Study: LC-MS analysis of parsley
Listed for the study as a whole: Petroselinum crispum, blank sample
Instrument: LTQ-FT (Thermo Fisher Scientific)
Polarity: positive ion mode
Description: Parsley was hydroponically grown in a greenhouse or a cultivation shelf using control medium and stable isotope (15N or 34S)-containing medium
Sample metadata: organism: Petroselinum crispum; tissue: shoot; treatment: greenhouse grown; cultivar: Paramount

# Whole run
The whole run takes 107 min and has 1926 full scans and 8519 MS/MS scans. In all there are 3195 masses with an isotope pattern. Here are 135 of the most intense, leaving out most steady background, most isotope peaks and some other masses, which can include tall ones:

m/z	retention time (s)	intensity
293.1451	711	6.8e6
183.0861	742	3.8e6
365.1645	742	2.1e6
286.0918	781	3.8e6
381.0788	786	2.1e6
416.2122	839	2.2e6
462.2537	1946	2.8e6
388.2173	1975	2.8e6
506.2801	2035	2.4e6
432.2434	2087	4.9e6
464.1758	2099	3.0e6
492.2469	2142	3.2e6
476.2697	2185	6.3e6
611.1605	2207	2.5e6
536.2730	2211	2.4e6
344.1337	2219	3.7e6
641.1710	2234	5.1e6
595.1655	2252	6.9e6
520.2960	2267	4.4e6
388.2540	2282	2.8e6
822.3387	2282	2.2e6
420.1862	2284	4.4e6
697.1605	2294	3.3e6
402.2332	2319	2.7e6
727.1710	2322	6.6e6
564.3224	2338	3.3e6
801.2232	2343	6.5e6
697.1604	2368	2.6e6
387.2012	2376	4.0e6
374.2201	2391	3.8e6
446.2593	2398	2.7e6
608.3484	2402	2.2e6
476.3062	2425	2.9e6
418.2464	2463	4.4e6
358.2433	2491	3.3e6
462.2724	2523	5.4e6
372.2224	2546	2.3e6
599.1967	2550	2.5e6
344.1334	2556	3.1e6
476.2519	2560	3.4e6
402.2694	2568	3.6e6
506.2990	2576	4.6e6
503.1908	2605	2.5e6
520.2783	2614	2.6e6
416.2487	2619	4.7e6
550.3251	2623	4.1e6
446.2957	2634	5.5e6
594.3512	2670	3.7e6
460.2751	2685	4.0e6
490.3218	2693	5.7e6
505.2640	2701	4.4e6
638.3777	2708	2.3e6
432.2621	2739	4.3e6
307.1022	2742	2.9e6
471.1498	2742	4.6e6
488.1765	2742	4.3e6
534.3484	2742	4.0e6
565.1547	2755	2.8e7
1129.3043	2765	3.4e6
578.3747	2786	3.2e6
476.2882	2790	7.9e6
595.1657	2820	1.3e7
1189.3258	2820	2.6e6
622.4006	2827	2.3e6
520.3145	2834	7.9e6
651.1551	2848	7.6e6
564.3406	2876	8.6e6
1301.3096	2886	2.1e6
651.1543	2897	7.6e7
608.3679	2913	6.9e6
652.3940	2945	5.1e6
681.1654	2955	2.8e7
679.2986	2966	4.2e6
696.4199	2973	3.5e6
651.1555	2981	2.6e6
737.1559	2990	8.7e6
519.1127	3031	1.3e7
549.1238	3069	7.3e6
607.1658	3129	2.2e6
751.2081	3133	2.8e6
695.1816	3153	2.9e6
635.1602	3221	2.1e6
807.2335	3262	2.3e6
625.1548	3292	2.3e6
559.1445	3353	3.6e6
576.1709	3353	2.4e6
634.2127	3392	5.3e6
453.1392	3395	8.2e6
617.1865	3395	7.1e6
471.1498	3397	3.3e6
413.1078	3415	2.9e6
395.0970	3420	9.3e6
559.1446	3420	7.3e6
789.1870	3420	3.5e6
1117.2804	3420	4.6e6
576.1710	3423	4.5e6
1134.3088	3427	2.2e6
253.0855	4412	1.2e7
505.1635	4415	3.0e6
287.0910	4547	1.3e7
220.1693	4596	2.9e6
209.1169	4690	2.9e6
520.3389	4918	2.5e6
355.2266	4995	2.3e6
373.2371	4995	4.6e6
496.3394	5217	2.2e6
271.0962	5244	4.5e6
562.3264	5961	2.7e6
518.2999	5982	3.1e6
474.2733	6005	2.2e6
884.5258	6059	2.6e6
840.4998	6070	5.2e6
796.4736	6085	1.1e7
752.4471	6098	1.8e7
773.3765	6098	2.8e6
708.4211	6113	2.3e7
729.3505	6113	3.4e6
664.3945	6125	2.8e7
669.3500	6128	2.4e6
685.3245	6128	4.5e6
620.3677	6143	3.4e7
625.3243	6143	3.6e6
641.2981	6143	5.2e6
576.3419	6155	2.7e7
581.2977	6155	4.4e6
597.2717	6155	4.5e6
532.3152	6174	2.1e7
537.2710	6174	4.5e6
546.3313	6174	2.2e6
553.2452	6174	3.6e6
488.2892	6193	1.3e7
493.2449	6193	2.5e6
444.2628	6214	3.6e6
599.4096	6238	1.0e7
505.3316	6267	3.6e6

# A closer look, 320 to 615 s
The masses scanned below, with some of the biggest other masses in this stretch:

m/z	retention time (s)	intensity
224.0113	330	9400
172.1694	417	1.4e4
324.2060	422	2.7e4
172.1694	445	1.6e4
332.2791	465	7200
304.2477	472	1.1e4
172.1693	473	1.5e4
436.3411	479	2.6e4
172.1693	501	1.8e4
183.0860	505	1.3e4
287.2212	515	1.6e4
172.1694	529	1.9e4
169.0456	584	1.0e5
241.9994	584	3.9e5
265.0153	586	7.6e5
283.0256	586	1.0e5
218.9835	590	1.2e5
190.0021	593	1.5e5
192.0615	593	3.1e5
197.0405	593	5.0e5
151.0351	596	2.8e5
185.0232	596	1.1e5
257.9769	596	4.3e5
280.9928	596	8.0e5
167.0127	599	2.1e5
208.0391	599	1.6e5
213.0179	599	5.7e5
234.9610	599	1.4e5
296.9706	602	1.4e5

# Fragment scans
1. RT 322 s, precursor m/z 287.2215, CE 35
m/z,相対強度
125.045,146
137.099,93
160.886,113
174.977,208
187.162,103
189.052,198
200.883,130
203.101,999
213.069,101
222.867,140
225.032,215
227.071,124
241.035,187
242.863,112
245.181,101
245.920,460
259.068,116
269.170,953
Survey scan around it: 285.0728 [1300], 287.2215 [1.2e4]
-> Tentative composition C16H31O4+. Some main peaks are unassigned, so the spectrum may be mixed.

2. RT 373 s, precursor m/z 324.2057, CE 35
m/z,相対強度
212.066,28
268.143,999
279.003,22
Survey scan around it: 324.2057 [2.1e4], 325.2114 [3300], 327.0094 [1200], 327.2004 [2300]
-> Tentative composition C20H26N3O+. This scan alone may not settle the call.

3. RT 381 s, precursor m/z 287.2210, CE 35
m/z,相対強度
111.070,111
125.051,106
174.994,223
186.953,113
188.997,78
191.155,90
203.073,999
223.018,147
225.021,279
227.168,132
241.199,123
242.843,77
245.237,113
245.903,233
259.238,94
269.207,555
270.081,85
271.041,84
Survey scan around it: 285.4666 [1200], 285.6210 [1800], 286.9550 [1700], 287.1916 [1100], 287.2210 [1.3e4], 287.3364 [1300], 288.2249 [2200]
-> Tentative composition C16H31O4+. Some main peaks are unassigned, so the spectrum may be mixed.

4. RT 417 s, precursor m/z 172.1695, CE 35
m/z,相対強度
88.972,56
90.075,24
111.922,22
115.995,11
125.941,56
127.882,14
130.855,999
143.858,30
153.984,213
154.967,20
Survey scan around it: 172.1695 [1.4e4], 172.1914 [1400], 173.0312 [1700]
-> Composition C10H22NO+; not identified further. Some main peaks are unassigned, so the spectrum may be mixed.

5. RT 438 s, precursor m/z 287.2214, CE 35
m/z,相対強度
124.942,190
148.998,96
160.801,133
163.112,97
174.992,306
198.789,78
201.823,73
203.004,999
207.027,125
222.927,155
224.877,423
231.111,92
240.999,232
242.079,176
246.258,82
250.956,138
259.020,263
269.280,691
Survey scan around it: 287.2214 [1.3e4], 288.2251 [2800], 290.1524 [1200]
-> Tentative composition C16H31O4+. Some main peaks are unassigned, so the spectrum may be mixed.

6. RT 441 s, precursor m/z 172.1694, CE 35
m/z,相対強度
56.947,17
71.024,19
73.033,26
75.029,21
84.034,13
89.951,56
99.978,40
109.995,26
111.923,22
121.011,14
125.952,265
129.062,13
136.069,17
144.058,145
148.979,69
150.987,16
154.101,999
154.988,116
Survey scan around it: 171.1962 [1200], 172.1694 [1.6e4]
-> Tentative composition C10H22NO+. Some main peaks are unassigned, so the spectrum may be mixed.

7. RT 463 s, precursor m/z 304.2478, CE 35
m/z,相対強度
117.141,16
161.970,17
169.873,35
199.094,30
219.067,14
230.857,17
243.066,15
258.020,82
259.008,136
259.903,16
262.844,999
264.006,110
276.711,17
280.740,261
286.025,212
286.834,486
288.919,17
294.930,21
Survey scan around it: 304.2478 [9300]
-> Tentative composition C16H34NO4+. Another ion of the same compound would help confirm this. Some main peaks are unassigned, so the spectrum may be mixed.

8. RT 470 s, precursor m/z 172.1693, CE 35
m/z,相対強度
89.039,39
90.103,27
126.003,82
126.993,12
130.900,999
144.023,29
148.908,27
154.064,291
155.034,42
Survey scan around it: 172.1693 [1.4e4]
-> Tentative composition C10H22NO+. This scan alone may not settle the call. Some main peaks are unassigned, so the spectrum may be mixed.

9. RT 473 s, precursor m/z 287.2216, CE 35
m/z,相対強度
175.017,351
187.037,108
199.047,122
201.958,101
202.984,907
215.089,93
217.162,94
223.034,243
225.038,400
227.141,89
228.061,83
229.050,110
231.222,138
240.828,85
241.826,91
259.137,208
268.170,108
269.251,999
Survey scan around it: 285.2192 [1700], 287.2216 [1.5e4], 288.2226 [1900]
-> Tentative composition C16H31O4+. This scan alone may not settle the call. Some main peaks are unassigned, so the spectrum may be mixed.

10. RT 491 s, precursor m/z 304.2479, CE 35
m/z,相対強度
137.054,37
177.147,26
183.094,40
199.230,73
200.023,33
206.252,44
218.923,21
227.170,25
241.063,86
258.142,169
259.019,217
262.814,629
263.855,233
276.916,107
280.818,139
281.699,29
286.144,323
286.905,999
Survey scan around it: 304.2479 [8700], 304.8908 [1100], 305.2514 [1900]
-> Tentative composition C16H34NO4+. Another ion of the same compound would help confirm this. Some main peaks are unassigned, so the spectrum may be mixed.

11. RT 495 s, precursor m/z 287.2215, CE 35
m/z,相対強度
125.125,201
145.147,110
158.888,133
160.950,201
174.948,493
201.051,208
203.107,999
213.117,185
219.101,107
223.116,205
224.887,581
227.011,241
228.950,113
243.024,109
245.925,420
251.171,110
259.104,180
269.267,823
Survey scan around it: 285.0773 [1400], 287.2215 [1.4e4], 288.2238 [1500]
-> Tentative composition C16H31O4+. This scan alone may not settle the call. Some main peaks are unassigned, so the spectrum may be mixed.

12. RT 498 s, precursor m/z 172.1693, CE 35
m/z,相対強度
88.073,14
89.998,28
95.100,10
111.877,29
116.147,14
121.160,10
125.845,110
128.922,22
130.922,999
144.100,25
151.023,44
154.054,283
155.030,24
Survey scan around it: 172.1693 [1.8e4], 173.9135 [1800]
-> Tentative composition C10H22NO+. This scan alone may not settle the call. Some main peaks are unassigned, so the spectrum may be mixed.

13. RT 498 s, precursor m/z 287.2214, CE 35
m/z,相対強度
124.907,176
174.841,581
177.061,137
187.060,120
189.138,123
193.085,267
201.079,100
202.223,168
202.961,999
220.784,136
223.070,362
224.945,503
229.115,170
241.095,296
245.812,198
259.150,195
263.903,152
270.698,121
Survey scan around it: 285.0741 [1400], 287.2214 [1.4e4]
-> Tentative composition C16H31O4+. This scan alone may not settle the call. Some main peaks are unassigned, so the spectrum may be mixed.

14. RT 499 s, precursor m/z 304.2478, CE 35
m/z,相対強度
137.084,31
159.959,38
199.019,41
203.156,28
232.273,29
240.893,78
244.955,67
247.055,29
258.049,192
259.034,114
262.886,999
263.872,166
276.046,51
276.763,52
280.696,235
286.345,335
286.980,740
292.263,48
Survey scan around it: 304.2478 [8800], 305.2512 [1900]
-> Tentative composition C16H34NO4+. Another ion of the same compound would help confirm this. Some main peaks are unassigned, so the spectrum may be mixed.

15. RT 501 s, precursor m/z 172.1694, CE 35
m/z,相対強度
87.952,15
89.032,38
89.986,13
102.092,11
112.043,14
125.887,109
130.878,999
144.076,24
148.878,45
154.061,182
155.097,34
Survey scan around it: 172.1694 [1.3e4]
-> Tentative composition C10H22NO+. Some main peaks are unassigned, so the spectrum may be mixed.

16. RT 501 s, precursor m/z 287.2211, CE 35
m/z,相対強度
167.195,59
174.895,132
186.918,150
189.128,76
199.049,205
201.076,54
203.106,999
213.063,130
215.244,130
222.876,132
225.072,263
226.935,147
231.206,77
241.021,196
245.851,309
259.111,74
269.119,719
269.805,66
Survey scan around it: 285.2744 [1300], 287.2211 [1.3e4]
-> Tentative composition C16H31O4+. This scan alone may not settle the call. Some main peaks are unassigned, so the spectrum may be mixed.

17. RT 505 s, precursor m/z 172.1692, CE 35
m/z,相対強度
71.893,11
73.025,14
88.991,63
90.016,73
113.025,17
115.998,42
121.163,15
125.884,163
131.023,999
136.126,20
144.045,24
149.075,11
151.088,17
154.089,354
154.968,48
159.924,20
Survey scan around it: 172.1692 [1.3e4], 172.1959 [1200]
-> Tentative composition C10H22NO+. Some main peaks are unassigned, so the spectrum may be mixed.

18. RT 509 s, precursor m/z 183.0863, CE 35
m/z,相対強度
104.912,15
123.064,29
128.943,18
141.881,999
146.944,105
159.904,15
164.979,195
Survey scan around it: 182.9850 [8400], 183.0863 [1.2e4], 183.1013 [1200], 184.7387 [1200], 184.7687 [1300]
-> Tentative composition C6H15O6+. Some main peaks are unassigned, so the spectrum may be mixed.

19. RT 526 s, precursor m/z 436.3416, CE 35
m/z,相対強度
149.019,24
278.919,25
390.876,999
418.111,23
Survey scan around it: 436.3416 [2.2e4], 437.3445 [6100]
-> Tentative composition C26H46NO4+. Some main peaks are unassigned, so the spectrum may be mixed.

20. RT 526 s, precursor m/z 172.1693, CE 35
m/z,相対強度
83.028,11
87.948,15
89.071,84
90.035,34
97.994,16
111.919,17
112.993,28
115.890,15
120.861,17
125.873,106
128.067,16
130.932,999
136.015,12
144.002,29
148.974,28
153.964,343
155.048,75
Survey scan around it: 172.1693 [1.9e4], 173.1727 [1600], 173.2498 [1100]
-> Tentative composition C10H22NO+. Some main peaks are unassigned, so the spectrum may be mixed.

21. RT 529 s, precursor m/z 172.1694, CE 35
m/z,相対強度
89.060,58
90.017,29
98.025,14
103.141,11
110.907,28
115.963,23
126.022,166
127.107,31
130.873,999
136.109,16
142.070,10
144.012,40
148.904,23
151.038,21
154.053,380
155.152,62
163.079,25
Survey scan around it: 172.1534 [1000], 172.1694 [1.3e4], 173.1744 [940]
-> Tentative composition C10H22NO+. Some main peaks are unassigned, so the spectrum may be mixed.

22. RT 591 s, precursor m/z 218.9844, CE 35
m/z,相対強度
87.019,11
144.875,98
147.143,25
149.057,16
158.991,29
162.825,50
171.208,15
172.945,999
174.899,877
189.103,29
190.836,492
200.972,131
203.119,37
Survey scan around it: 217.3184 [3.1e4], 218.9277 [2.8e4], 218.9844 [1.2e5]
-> Reads as inorganic or metal-containing ion. Confidence 0.65.

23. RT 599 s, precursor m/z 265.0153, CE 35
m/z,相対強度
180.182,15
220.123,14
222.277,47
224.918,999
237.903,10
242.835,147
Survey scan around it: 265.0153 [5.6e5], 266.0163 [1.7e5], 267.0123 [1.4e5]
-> Reads as inorganic or metal-containing ion. Confidence 0.65.

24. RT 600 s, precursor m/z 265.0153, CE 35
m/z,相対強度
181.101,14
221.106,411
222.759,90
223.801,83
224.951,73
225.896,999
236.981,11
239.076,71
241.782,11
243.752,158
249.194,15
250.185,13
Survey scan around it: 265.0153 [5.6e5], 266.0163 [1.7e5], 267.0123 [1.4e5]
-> Reads as inorganic or metal-containing ion. Confidence 0.65.

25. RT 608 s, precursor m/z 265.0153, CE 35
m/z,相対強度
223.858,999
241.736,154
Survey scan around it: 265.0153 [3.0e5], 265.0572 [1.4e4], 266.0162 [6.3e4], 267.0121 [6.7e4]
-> Reads as inorganic or metal-containing ion. Confidence 0.80.

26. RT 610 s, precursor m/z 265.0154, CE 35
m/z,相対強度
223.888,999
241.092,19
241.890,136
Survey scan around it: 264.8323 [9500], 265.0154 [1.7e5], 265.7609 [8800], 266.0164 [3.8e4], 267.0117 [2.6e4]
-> Reads as inorganic or metal-containing ion. This scan alone may not settle the call. Confidence 0.78.

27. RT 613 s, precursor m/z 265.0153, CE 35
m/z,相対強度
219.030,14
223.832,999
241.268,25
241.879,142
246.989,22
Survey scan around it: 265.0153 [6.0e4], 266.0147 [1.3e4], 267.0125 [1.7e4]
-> Reads as inorganic or metal-containing ion. Confidence 0.65.

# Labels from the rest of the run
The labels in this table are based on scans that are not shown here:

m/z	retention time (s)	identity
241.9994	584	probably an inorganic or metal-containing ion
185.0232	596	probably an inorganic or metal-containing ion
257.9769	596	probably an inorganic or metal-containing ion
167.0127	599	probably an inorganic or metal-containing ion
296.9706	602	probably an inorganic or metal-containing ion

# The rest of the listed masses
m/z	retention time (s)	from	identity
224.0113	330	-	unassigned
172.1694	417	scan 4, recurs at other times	probably C10H22NO+ (the spectrum may be mixed) (perhaps background, or a peak's tail)
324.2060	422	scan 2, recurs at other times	tentatively C20H26N3O+ (perhaps background, or a peak's tail)
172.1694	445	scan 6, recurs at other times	tentatively C10H22NO+ (the spectrum may be mixed) (perhaps background, or a peak's tail)
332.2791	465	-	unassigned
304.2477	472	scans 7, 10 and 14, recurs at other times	tentatively C16H34NO4+ (the spectrum may be mixed) (perhaps background, or a peak's tail)
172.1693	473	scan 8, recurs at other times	tentatively C10H22NO+ (the spectrum may be mixed) (perhaps background, or a peak's tail)
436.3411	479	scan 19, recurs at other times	tentatively C26H46NO4+ (the spectrum may be mixed) (perhaps background, or a peak's tail)
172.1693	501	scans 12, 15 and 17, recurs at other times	tentatively C10H22NO+ (the spectrum may be mixed) (perhaps background, or a peak's tail)
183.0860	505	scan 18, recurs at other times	tentatively C6H15O6+ (the spectrum may be mixed) (perhaps background, or a peak's tail)
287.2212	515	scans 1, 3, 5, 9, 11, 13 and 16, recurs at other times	tentatively C16H31O4+ (the spectrum may be mixed) (perhaps background, or a peak's tail)
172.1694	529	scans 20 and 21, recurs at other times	tentatively C10H22NO+ (the spectrum may be mixed) (perhaps background, or a peak's tail)
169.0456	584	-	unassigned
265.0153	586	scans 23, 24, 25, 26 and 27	probably an inorganic or metal-containing ion
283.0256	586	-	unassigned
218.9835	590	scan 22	probably an inorganic or metal-containing ion
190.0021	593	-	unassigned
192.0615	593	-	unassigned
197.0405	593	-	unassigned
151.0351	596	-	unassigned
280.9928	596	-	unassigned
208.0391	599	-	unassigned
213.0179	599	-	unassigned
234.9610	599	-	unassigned